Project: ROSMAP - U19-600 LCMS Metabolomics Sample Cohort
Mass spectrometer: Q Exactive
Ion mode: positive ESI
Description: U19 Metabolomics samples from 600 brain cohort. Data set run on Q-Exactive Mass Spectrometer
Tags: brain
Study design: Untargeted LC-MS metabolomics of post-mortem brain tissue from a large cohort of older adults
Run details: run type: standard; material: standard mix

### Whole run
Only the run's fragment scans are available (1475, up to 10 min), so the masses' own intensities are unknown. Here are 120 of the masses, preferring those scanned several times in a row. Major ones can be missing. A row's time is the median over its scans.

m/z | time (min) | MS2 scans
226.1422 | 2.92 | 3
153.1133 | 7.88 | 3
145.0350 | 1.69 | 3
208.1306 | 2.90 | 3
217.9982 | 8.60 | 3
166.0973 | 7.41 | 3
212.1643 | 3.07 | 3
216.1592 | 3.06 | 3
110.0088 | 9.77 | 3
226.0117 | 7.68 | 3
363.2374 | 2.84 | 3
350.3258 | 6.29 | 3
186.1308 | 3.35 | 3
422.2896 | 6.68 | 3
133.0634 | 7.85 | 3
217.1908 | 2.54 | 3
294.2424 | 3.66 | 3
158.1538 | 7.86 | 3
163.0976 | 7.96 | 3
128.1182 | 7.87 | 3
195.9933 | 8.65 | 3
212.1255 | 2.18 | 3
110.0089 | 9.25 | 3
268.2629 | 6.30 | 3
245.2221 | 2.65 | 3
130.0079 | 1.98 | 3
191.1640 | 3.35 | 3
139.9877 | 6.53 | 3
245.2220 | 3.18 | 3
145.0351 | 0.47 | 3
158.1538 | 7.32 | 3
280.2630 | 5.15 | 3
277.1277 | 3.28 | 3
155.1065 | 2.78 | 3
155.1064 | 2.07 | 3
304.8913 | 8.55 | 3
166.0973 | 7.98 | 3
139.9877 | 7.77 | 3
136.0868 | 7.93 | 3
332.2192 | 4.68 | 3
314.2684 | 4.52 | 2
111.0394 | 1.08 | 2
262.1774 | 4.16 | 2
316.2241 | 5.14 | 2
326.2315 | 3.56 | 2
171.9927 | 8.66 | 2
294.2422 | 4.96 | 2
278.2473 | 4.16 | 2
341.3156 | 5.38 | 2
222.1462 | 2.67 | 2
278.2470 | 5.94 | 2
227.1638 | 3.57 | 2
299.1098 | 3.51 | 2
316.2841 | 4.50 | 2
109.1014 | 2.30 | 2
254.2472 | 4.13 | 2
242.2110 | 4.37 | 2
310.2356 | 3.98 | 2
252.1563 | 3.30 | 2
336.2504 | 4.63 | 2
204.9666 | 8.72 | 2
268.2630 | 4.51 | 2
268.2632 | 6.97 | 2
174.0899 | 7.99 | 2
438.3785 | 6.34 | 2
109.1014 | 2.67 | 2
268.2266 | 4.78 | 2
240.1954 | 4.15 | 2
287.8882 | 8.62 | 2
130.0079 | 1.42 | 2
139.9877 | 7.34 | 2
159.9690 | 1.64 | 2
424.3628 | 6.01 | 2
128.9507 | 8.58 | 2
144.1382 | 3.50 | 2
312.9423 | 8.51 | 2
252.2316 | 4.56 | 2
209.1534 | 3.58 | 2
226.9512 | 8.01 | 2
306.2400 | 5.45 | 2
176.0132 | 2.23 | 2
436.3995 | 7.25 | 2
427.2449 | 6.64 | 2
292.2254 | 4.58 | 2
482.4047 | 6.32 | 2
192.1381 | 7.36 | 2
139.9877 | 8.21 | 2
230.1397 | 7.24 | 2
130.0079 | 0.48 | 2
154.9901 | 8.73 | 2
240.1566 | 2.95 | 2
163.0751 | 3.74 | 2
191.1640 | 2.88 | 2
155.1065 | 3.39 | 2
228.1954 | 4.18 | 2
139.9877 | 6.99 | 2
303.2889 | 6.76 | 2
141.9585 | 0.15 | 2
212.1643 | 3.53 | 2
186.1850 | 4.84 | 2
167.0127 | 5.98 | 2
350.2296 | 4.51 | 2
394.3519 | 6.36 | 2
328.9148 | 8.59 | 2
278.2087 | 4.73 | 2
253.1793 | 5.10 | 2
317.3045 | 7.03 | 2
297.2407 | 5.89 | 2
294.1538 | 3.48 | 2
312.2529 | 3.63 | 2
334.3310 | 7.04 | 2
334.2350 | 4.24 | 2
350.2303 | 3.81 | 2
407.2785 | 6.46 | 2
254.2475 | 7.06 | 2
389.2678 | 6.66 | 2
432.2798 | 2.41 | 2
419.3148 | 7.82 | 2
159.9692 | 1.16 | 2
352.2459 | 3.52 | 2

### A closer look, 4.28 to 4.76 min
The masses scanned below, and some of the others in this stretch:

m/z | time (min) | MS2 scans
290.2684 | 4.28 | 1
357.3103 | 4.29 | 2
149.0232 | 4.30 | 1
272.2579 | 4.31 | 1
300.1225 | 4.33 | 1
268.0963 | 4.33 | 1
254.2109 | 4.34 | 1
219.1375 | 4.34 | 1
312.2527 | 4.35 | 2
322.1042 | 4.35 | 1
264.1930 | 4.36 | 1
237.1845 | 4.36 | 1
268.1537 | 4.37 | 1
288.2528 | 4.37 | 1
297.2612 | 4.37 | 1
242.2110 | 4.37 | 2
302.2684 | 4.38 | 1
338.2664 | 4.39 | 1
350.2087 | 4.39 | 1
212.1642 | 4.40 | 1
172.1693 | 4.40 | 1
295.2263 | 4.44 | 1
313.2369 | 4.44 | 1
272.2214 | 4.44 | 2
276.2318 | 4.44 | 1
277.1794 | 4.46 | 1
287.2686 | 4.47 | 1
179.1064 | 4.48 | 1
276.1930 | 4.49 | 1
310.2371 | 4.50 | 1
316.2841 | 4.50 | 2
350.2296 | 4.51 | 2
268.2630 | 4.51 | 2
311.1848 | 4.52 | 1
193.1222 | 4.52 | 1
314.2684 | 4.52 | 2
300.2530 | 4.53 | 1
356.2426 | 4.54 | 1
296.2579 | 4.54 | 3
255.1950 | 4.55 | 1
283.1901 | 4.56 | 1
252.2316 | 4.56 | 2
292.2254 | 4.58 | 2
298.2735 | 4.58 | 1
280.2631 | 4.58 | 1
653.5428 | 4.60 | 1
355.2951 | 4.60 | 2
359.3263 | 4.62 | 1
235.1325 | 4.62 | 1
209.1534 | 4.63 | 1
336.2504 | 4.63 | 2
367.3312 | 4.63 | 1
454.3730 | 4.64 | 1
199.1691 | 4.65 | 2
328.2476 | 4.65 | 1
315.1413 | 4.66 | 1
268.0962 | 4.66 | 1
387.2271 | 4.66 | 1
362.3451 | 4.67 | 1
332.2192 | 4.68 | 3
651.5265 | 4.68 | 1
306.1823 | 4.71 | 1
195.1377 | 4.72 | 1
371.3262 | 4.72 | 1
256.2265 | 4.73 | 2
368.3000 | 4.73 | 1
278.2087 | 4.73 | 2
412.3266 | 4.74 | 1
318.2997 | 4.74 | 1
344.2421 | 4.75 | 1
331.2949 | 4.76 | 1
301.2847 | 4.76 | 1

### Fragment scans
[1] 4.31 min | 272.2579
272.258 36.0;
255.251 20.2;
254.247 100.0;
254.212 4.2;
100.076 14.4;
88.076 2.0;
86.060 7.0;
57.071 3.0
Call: C16H34NO2+; most likely C16H33NO2 as [M+H]+. No structure assigned. (p = 0.81).
Assigned peaks: 272.258 C16H34NO2+ (precursor); 254.247 C16H32NO+ (H2O lost); 100.076 C5H10NO+; 86.060 C4H8NO+
Chance of each structure for C16H33NO2 [M+H]+: CCCCCCCCCCCCN1CCOC(O)C1 (in silico): 11%; other: 89%

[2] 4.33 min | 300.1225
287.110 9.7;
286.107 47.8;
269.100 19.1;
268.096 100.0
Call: C17H18NO4+; most likely C17H17NO4 as [M+H]+. No structure assigned. (p = 0.97).
Assigned peaks: 286.107 C16H16NO4+ (CH2 lost); 268.096 C16H14NO3+ (CH4O lost)
Chance of each structure for C17H17NO4 [M+H]+: COC(=O)c1cc2cc3c4c(c2oc1=O)CCCN4CCC3 (in silico): 20%; other: 80%

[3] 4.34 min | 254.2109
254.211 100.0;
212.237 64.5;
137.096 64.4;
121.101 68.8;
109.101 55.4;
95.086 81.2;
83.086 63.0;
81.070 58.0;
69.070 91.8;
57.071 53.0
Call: Composition C15H28NO2+; not identified further. (p = 1.00).
Assigned peaks: 254.211 C15H28NO2+ (precursor); 137.096 C9H13O+; 121.101 C9H13+; 109.101 C8H13+; 95.086 C7H11+; 83.086 C6H11+; 81.070 C6H9+; 69.070 C5H9+; 57.071 C4H9+

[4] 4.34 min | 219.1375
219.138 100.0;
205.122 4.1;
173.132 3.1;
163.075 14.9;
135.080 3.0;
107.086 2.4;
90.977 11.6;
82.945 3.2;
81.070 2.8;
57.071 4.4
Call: Composition C14H19O2+; not identified further. (p = 0.98).
Assigned peaks: 219.138 C14H19O2+ (precursor); 205.122 C13H17O2+ (CH2 lost); 173.132 C13H17+ (CH2O2 lost); 163.075 C10H11O2+ (C4H8 lost); 135.080 C9H11O+ (C5H8O lost); 107.086 C8H11+; 81.070 C6H9+; 57.071 C4H9+

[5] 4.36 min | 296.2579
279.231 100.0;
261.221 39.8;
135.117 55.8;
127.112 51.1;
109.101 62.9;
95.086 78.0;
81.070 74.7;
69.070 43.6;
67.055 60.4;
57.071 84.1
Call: Composition C18H34NO2+; not identified further. (p = 0.99).
Assigned peaks: 279.231 C18H31O2+ (NH3 lost); 261.221 C18H29O+ (H2O + NH3 lost); 135.117 C10H15+; 127.112 C8H15O+; 109.101 C8H13+; 95.086 C7H11+; 81.070 C6H9+; 69.070 C5H9+; 67.055 C5H7+; 57.071 C4H9+

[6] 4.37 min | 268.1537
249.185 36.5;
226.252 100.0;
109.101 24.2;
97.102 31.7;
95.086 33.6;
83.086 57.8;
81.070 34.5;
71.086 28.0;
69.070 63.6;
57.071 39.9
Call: Tentative composition C14H22NO4+. (p = 0.86).
Assigned peaks: 109.101 C8H13+; 97.102 C7H13+; 95.086 C7H11+; 83.086 C6H11+; 81.070 C6H9+; 71.086 C5H11+; 69.070 C5H9+; 57.071 C4H9+

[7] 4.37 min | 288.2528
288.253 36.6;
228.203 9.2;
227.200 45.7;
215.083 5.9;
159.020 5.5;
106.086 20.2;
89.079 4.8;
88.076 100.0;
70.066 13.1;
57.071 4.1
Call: C16H33NO3, seen as [M+H]+. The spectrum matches Lauryl diethanolamide, CCCCCCCCCCCC(=O)N(CCO)CCO (MSI level 2). Chain, branch and double-bond positions are not determined.
Assigned peaks: 288.253 C16H34NO3+ (precursor); 227.200 C14H27O2+ (C2H7NO lost); 106.086 C4H12NO2+; 88.076 C4H10NO+; 70.066 C4H8N+; 57.071 C4H9+

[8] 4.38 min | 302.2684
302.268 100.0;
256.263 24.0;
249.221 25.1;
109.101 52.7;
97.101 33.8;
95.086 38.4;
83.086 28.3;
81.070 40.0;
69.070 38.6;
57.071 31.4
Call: Composition C17H36NO3+; not identified further. (p = 0.98).
Assigned peaks: 302.268 C17H36NO3+ (precursor); 256.263 C16H34NO+ (CH2O2 lost); 249.221 C17H29O+ (2 H2O + NH3 lost); 109.101 C8H13+; 97.101 C7H13+; 95.086 C7H11+; 83.086 C6H11+; 81.070 C6H9+; 69.070 C5H9+; 57.071 C4H9+

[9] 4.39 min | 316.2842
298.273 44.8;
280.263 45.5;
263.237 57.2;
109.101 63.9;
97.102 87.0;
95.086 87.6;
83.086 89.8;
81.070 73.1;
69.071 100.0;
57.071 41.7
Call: Composition C18H38NO3+; not identified further. (p = 1.00).
Assigned peaks: 263.237 C18H31O+ (2 H2O + NH3 lost); 109.101 C8H13+; 97.102 C7H13+; 95.086 C7H11+; 83.086 C6H11+; 81.070 C6H9+; 69.071 C5H9+; 57.071 C4H9+

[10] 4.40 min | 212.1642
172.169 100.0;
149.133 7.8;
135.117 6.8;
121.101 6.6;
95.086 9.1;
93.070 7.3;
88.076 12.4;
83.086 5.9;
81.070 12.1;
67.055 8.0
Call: Composition C12H22NO2+; not identified further. (p = 0.98).
Assigned peaks: 149.133 C11H17+ (CH5NO2 lost); 135.117 C10H15+ (C2H7NO2 lost); 121.101 C9H13+ (C3H9NO2 lost); 95.086 C7H11+; 93.070 C7H9+; 83.086 C6H11+; 81.070 C6H9+; 67.055 C5H7+

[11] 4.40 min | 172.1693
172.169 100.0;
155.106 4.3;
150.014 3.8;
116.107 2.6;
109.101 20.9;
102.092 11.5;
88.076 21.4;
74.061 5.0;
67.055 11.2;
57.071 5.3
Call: Composition C10H22NO+; not identified further. (p = 1.00).
Assigned peaks: 172.169 C10H22NO+ (precursor); 116.107 C6H14NO+ (C4H8 lost); 109.101 C8H13+; 102.092 C5H12NO+ (C5H10 lost); 88.076 C4H10NO+ (C6H12 lost); 74.061 C3H8NO+ (C7H14 lost); 67.055 C5H7+; 57.071 C4H9+

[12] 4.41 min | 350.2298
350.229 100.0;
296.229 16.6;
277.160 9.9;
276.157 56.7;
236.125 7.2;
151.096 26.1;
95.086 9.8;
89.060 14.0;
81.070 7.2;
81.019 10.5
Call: C18H33NNaO4+; most likely C18H33NO4 as [M+Na]+. No structure assigned. (p = 0.92).
Assigned peaks: 350.229 C18H33NNaO4+ (precursor); 276.157 C14H23NNaO3+ (C4H10O lost); 236.125 C11H19NNaO3+; 151.096 C6H15O4+; 95.086 C7H11+; 81.070 C6H9+
Chance of each structure for C18H33NO4 [M+Na]+: 10-nitrooleic acid, CCCCCCCCC(=CCCCCCCCC(=O)O)[N+](=O)[O-]: 8%; 9-nitrooctadecenoic acid, CCCCCCCCC=C(CCCCCCCC(=O)O)[N+](=O)[O-]: 7%; other: 85%

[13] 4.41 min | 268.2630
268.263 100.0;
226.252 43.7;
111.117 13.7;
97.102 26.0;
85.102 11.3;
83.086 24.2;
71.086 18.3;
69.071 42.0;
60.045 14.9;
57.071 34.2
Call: Composition C17H34NO+; not identified further. (p = 1.00).
Assigned peaks: 268.263 C17H34NO+ (precursor); 226.252 C15H32N+ (C2H2O lost); 111.117 C8H15+; 97.102 C7H13+; 85.102 C6H13+; 83.086 C6H11+; 71.086 C5H11+; 69.071 C5H9+; 60.045 C2H6NO+; 57.071 C4H9+
Chance of each structure for C17H33NO [M+H]+: N-[(E)-pentadec-2-enyl]acetamide, CCCCCCCCCCCCC=CCNC(C)=O: 10%; other: 90%

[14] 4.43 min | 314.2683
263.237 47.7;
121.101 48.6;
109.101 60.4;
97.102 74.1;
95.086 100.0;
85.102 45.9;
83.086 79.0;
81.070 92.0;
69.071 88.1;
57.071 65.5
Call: Composition C18H36NO3+; not identified further. (p = 1.00).
Assigned peaks: 121.101 C9H13+; 109.101 C8H13+; 97.102 C7H13+; 95.086 C7H11+; 85.102 C6H13+; 83.086 C6H11+; 81.070 C6H9+; 69.071 C5H9+; 57.071 C4H9+

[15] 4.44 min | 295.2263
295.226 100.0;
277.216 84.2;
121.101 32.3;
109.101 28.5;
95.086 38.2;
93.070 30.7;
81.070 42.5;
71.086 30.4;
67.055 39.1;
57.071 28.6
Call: Composition C18H31O3+; not identified further. (p = 1.00).
Assigned peaks: 295.226 C18H31O3+ (precursor); 277.216 C18H29O2+ (H2O lost); 121.101 C9H13+; 109.101 C8H13+; 95.086 C7H11+; 93.070 C7H9+; 81.070 C6H9+; 71.086 C5H11+; 67.055 C5H7+; 57.071 C4H9+

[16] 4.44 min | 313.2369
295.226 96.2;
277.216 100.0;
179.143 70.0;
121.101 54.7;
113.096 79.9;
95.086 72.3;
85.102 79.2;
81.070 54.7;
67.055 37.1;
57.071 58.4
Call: Composition C18H33O4+; not identified further. (p = 0.99).
Assigned peaks: 295.226 C18H31O3+ (H2O lost); 277.216 C18H29O2+ (2 H2O lost); 179.143 C12H19O+; 121.101 C9H13+; 113.096 C7H13O+; 95.086 C7H11+; 85.102 C6H13+; 81.070 C6H9+; 67.055 C5H7+; 57.071 C4H9+

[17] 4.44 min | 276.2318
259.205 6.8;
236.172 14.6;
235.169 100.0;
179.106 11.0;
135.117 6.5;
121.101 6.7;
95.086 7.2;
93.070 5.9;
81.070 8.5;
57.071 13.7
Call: Tentative composition C18H30NO+. Some main peaks are unassigned, so the spectrum may be mixed.

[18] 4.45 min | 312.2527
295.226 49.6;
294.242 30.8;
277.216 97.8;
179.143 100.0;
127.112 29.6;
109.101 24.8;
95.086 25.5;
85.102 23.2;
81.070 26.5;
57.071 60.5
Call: Composition C18H34NO3+; not identified further. (p = 1.00).
Assigned peaks: 295.226 C18H31O3+ (NH3 lost); 294.242 C18H32NO2+ (H2O lost); 277.216 C18H29O2+ (H2O + NH3 lost); 179.143 C12H19O+; 127.112 C8H15O+; 109.101 C8H13+; 95.086 C7H11+; 85.102 C6H13+; 81.070 C6H9+; 57.071 C4H9+

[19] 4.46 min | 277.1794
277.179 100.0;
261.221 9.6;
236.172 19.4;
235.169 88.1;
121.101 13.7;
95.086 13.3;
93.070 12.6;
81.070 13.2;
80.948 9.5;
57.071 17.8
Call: Composition C17H25O3+; not identified further. (p = 0.99).
Assigned peaks: 277.179 C17H25O3+ (precursor); 235.169 C15H23O2+ (C2H2O lost); 121.101 C9H13+; 95.086 C7H11+; 93.070 C7H9+; 81.070 C6H9+; 57.071 C4H9+

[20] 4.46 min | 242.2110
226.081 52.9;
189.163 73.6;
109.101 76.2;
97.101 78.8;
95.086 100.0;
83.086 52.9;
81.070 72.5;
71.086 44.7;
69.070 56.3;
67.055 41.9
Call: Composition C14H28NO2+; not identified further. (p = 0.99).
Assigned peaks: 189.163 C14H21+ (2 H2O + NH3 lost); 109.101 C8H13+; 97.101 C7H13+; 95.086 C7H11+; 83.086 C6H11+; 81.070 C6H9+; 71.086 C5H11+; 69.070 C5H9+; 67.055 C5H7+

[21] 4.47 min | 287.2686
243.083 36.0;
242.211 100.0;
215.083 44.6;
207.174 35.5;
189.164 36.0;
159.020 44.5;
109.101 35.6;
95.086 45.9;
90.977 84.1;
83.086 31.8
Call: Tentative composition C16H35N2O2+. (p = 0.57).
Assigned peaks: 242.211 C14H28NO2+ (C2H7N lost); 109.101 C8H13+; 95.086 C7H11+; 83.086 C6H11+

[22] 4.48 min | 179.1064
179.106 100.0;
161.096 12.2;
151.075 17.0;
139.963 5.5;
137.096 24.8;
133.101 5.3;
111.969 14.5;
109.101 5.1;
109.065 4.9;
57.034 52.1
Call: C11H15O2+; most likely C11H14O2 as [M+H]+. No structure assigned. (p = 0.93).
Assigned peaks: 179.106 C11H15O2+ (precursor); 161.096 C11H13O+ (H2O lost); 151.075 C9H11O2+ (C2H4 lost); 137.096 C9H13O+ (C2H2O lost); 133.101 C10H13+ (CH2O2 lost); 109.101 C8H13+ (C3H2O2 lost); 109.065 C7H9O+ (C4H6O lost); 57.034 C3H5O+

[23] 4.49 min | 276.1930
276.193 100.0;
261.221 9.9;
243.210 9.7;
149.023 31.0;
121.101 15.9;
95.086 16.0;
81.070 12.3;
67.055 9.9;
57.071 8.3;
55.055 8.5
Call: Tentative composition C15H27NNaO2+. Another ion of the same compound would help confirm this. (p = 0.74).
Assigned peaks: 276.193 C15H27NNaO2+ (precursor); 121.101 C9H13+; 95.086 C7H11+; 81.070 C6H9+; 67.055 C5H7+; 57.071 C4H9+; 55.055 C4H7+

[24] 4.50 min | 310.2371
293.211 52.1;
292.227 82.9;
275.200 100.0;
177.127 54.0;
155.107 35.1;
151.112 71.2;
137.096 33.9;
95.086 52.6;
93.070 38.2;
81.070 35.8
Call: Composition C18H32NO3+; not identified further. (p = 1.00).
Assigned peaks: 293.211 C18H29O3+ (NH3 lost); 292.227 C18H30NO2+ (H2O lost); 275.200 C18H27O2+ (H2O + NH3 lost); 177.127 C12H17O+; 155.107 C9H15O2+; 151.112 C10H15O+; 137.096 C9H13O+; 95.086 C7H11+; 93.070 C7H9+; 81.070 C6H9+

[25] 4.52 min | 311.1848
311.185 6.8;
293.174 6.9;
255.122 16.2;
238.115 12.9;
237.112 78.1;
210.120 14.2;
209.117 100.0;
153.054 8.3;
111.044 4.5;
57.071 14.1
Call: Tentative composition C17H27O5+. (p = 0.89).
Assigned peaks: 311.185 C17H27O5+ (precursor); 255.122 C13H19O5+ (C4H8 lost); 237.112 C13H17O4+ (C4H10O lost); 209.117 C12H17O3+; 153.054 C8H9O3+; 111.044 C6H7O2+; 57.071 C4H9+

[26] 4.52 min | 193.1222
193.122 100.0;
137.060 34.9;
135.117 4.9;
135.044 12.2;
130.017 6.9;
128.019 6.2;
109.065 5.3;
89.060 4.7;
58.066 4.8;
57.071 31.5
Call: C12H17O2+; most likely C12H16O2 as [M+H]+. No structure assigned. (p = 0.82).
Assigned peaks: 193.122 C12H17O2+ (precursor); 137.060 C8H9O2+ (C4H8 lost); 135.117 C10H15+ (C2H2O2 lost); 135.044 C8H7O2+ (C4H10 lost); 109.065 C7H9O+ (C5H8O lost); 57.071 C4H9+

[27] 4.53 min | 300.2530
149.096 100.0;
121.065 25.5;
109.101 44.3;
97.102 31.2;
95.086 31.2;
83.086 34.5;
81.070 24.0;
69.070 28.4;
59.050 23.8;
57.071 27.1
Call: C17H34NO3+; most likely C17H30O3 as [M+NH4]+. No structure assigned. (p = 0.88).
Assigned peaks: 149.096 C10H13O+; 121.065 C8H9O+; 109.101 C8H13+; 97.102 C7H13+; 95.086 C7H11+; 83.086 C6H11+; 81.070 C6H9+; 69.070 C5H9+; 59.050 C3H7O+; 57.071 C4H9+

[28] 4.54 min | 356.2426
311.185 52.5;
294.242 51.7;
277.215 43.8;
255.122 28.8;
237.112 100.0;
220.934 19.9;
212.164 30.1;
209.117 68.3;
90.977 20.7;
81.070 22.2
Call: Tentative composition C19H34NO5+. (p = 0.82).
Assigned peaks: 311.185 C17H27O5+ (C2H7N lost); 294.242 C18H32NO2+ (CH2O3 lost); 255.122 C13H19O5+; 212.164 C12H22NO2+; 209.117 C12H17O3+; 81.070 C6H9+
Chance of each structure: Dodecyl gallate, CCCCCCCCCCCCOC(=O)c1cc(O)c(O)c(O)c1 as [M+NH4]+: 8%; CCCCCC(O)C=CC=C(CCCCCCCC(=O)OC)[N+](=O)[O-] as [M+H]+: 4%; other: 88%

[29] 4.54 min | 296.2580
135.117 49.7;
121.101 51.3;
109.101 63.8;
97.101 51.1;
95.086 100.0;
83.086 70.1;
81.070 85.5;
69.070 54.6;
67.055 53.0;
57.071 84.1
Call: Composition C18H34NO2+; not identified further. (p = 1.00).
Assigned peaks: 135.117 C10H15+; 121.101 C9H13+; 109.101 C8H13+; 97.101 C7H13+; 95.086 C7H11+; 83.086 C6H11+; 81.070 C6H9+; 69.070 C5H9+; 67.055 C5H7+; 57.071 C4H9+

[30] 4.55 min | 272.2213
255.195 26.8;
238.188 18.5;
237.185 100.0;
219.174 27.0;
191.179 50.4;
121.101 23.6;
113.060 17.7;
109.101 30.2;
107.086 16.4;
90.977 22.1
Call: Composition C15H30NO3+; not identified further. (p = 1.00).
Assigned peaks: 255.195 C15H27O3+ (NH3 lost); 237.185 C15H25O2+ (H2O + NH3 lost); 219.174 C15H23O+ (2 H2O + NH3 lost); 191.179 C14H23+; 121.101 C9H13+; 113.060 C6H9O2+; 109.101 C8H13+; 107.086 C8H11+

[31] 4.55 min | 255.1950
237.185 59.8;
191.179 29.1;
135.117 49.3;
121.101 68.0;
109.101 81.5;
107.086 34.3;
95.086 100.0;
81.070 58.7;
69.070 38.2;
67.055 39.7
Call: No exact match. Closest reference: 1-methyl-4-(6-methylhept-5-en-2-yl)-2,3-dioxabicyclo[2.2.2]oct-5-ene, CC(C)=CCCC(C)C12C=CC(C)(CC1)OO2 ([M+H]+ 237.1849), shifted by +18.0106 (+H2O). Ion formula C15H27O3+. The formula is firmer than the structure.
Assigned peaks: 237.185 C15H25O2+ (H2O lost); 191.179 C14H23+ (CH2O2 + H2O lost); 135.117 C10H15+; 121.101 C9H13+; 109.101 C8H13+; 107.086 C8H11+; 95.086 C7H11+; 81.070 C6H9+; 69.070 C5H9+; 67.055 C5H7+

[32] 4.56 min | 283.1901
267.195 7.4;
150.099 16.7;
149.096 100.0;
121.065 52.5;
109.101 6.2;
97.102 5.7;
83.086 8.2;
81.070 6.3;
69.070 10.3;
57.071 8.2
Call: C16H27O4+; most likely C16H26O4 as [M+H]+. No structure assigned. (p = 0.92).
Assigned peaks: 149.096 C10H13O+; 121.065 C8H9O+; 109.101 C8H13+; 97.102 C7H13+; 83.086 C6H11+; 81.070 C6H9+; 69.070 C5H9+; 57.071 C4H9+

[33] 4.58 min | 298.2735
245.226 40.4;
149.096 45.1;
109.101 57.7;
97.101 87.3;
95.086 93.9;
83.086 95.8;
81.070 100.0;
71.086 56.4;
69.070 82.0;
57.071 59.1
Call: Composition C18H36NO2+; not identified further. (p = 1.00).
Assigned peaks: 245.226 C18H29+ (2 H2O + NH3 lost); 149.096 C10H13O+; 109.101 C8H13+; 97.101 C7H13+; 95.086 C7H11+; 83.086 C6H11+; 81.070 C6H9+; 71.086 C5H11+; 69.070 C5H9+; 57.071 C4H9+

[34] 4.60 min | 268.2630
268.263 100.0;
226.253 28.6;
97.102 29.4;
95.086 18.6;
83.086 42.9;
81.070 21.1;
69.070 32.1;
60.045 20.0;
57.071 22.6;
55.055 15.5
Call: Composition C17H34NO+; not identified further. (p = 0.99).
Assigned peaks: 268.263 C17H34NO+ (precursor); 226.253 C15H32N+ (C2H2O lost); 97.102 C7H13+; 95.086 C7H11+; 83.086 C6H11+; 81.070 C6H9+; 69.070 C5H9+; 60.045 C2H6NO+; 57.071 C4H9+; 55.055 C4H7+

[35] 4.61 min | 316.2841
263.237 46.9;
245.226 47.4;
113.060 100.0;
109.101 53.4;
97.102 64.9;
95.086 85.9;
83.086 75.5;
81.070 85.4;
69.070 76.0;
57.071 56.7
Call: Composition C18H38NO3+; not identified further. (p = 1.00).
Assigned peaks: 263.237 C18H31O+ (2 H2O + NH3 lost); 245.226 C18H29+; 113.060 C6H9O2+; 109.101 C8H13+; 97.102 C7H13+; 95.086 C7H11+; 83.086 C6H11+; 81.070 C6H9+; 69.070 C5H9+; 57.071 C4H9+

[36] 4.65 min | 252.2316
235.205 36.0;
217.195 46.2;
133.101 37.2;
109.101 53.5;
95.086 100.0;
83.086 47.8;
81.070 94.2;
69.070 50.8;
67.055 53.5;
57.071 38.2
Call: Composition C16H30NO+; not identified further. (p = 1.00).
Assigned peaks: 235.205 C16H27O+ (NH3 lost); 217.195 C16H25+ (H2O + NH3 lost); 133.101 C10H13+; 109.101 C8H13+; 95.086 C7H11+; 83.086 C6H11+; 81.070 C6H9+; 69.070 C5H9+; 67.055 C5H7+; 57.071 C4H9+

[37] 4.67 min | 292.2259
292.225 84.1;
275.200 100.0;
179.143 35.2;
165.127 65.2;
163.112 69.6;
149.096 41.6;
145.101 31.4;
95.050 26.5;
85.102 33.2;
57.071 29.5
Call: Losses from the precursor: NH3 to 275.200. Ranked ion formulas (unconfirmed): C18H30NO2+ 0.78. If C18H30NO2+: fragment formulas: 275.200 C18H27O2+, 179.143 C12H19O+, 165.127 C11H17O+, 163.112 C11H15O+, 149.096 C10H13O+, 145.101 C11H13+, 95.050 C6H7O+, 85.102 C6H13+, 57.071 C4H9+.

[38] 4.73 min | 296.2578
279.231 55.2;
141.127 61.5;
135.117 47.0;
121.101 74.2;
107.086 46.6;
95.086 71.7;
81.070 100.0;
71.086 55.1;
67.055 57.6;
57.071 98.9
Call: Composition C18H34NO2+; not identified further. (p = 1.00).
Assigned peaks: 141.127 C9H17O+; 135.117 C10H15+; 121.101 C9H13+; 107.086 C8H11+; 95.086 C7H11+; 81.070 C6H9+; 71.086 C5H11+; 67.055 C5H7+; 57.071 C4H9+

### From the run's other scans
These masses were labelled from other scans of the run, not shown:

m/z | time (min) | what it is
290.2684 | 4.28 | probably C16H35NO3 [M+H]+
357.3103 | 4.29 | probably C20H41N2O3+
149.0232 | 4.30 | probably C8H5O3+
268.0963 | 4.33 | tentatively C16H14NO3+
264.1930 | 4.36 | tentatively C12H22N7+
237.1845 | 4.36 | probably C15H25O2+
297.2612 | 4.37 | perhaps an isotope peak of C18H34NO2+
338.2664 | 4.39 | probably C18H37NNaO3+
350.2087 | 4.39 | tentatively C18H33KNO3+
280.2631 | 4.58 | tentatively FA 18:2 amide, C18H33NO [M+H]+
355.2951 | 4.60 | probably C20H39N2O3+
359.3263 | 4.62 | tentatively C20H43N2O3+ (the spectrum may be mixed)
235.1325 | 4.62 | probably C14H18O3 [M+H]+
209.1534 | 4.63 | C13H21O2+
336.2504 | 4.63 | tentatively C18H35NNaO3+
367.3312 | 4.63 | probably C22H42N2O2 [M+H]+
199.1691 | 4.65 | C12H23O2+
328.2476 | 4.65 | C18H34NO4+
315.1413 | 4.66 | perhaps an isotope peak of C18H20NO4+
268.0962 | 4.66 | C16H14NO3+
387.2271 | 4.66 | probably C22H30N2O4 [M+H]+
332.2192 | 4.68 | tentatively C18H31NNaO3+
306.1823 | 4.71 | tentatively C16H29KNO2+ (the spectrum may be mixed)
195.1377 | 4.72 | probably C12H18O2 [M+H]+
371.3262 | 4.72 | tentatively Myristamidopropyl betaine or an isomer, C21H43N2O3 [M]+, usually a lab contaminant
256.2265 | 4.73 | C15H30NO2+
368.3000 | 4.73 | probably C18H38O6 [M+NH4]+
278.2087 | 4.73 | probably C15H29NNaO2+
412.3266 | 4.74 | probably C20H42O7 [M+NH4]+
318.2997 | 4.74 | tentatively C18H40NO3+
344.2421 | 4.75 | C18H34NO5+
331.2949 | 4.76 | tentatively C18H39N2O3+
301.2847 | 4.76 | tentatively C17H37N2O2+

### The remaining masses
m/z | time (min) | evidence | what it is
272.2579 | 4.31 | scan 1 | probably C16H33NO2 [M+H]+
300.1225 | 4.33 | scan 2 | probably C17H17NO4 [M+H]+
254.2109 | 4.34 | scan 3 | C15H28NO2+
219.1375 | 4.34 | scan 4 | C14H19O2+
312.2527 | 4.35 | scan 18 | C18H34NO3+
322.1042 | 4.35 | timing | probably [M+Na]+ of the molecule that gives 300.1225 (C17H17NO4)
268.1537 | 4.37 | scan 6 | tentatively C14H22NO4+
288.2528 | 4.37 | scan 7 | putatively Lauryl diethanolamide or an isomer, C16H33NO3 [M+H]+, usually a lab contaminant
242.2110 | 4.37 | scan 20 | C14H28NO2+
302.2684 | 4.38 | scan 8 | C17H36NO3+
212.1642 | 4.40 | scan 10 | C12H22NO2+
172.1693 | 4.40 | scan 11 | C10H22NO+
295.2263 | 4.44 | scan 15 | C18H31O3+
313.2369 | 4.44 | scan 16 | C18H33O4+
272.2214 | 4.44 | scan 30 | C15H30NO3+
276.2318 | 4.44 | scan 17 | tentatively C18H30NO+ (the spectrum may be mixed)
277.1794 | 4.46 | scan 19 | C17H25O3+
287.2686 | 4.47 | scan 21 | tentatively C16H35N2O2+
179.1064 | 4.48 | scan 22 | probably C11H14O2 [M+H]+
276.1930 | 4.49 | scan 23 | tentatively C15H27NNaO2+
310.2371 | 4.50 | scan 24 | C18H32NO3+
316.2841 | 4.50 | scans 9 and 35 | C18H38NO3+
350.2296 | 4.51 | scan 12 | probably C18H33NO4 [M+Na]+
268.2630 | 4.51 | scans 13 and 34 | C17H34NO+
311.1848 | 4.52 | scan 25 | tentatively C17H27O5+
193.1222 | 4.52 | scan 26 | probably C12H16O2 [M+H]+
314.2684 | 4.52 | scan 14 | C18H36NO3+
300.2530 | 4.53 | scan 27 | probably C17H30O3 [M+NH4]+
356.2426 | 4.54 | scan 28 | tentatively C19H34NO5+
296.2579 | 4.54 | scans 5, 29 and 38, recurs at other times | C18H34NO2+ (perhaps background, or a peak's tail)
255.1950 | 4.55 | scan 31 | C15H27O3+
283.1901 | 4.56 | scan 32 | probably C16H26O4 [M+H]+
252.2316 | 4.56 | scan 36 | C16H30NO+
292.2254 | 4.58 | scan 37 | not assigned
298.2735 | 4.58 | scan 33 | C18H36NO2+
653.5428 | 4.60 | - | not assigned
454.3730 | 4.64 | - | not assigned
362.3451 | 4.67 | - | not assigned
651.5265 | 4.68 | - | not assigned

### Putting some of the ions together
- At 4.33 min, 2 masses probably come from one molecule, C17H17NO4: 300.1225 [M+H]+ and 322.1042 [M+Na]+.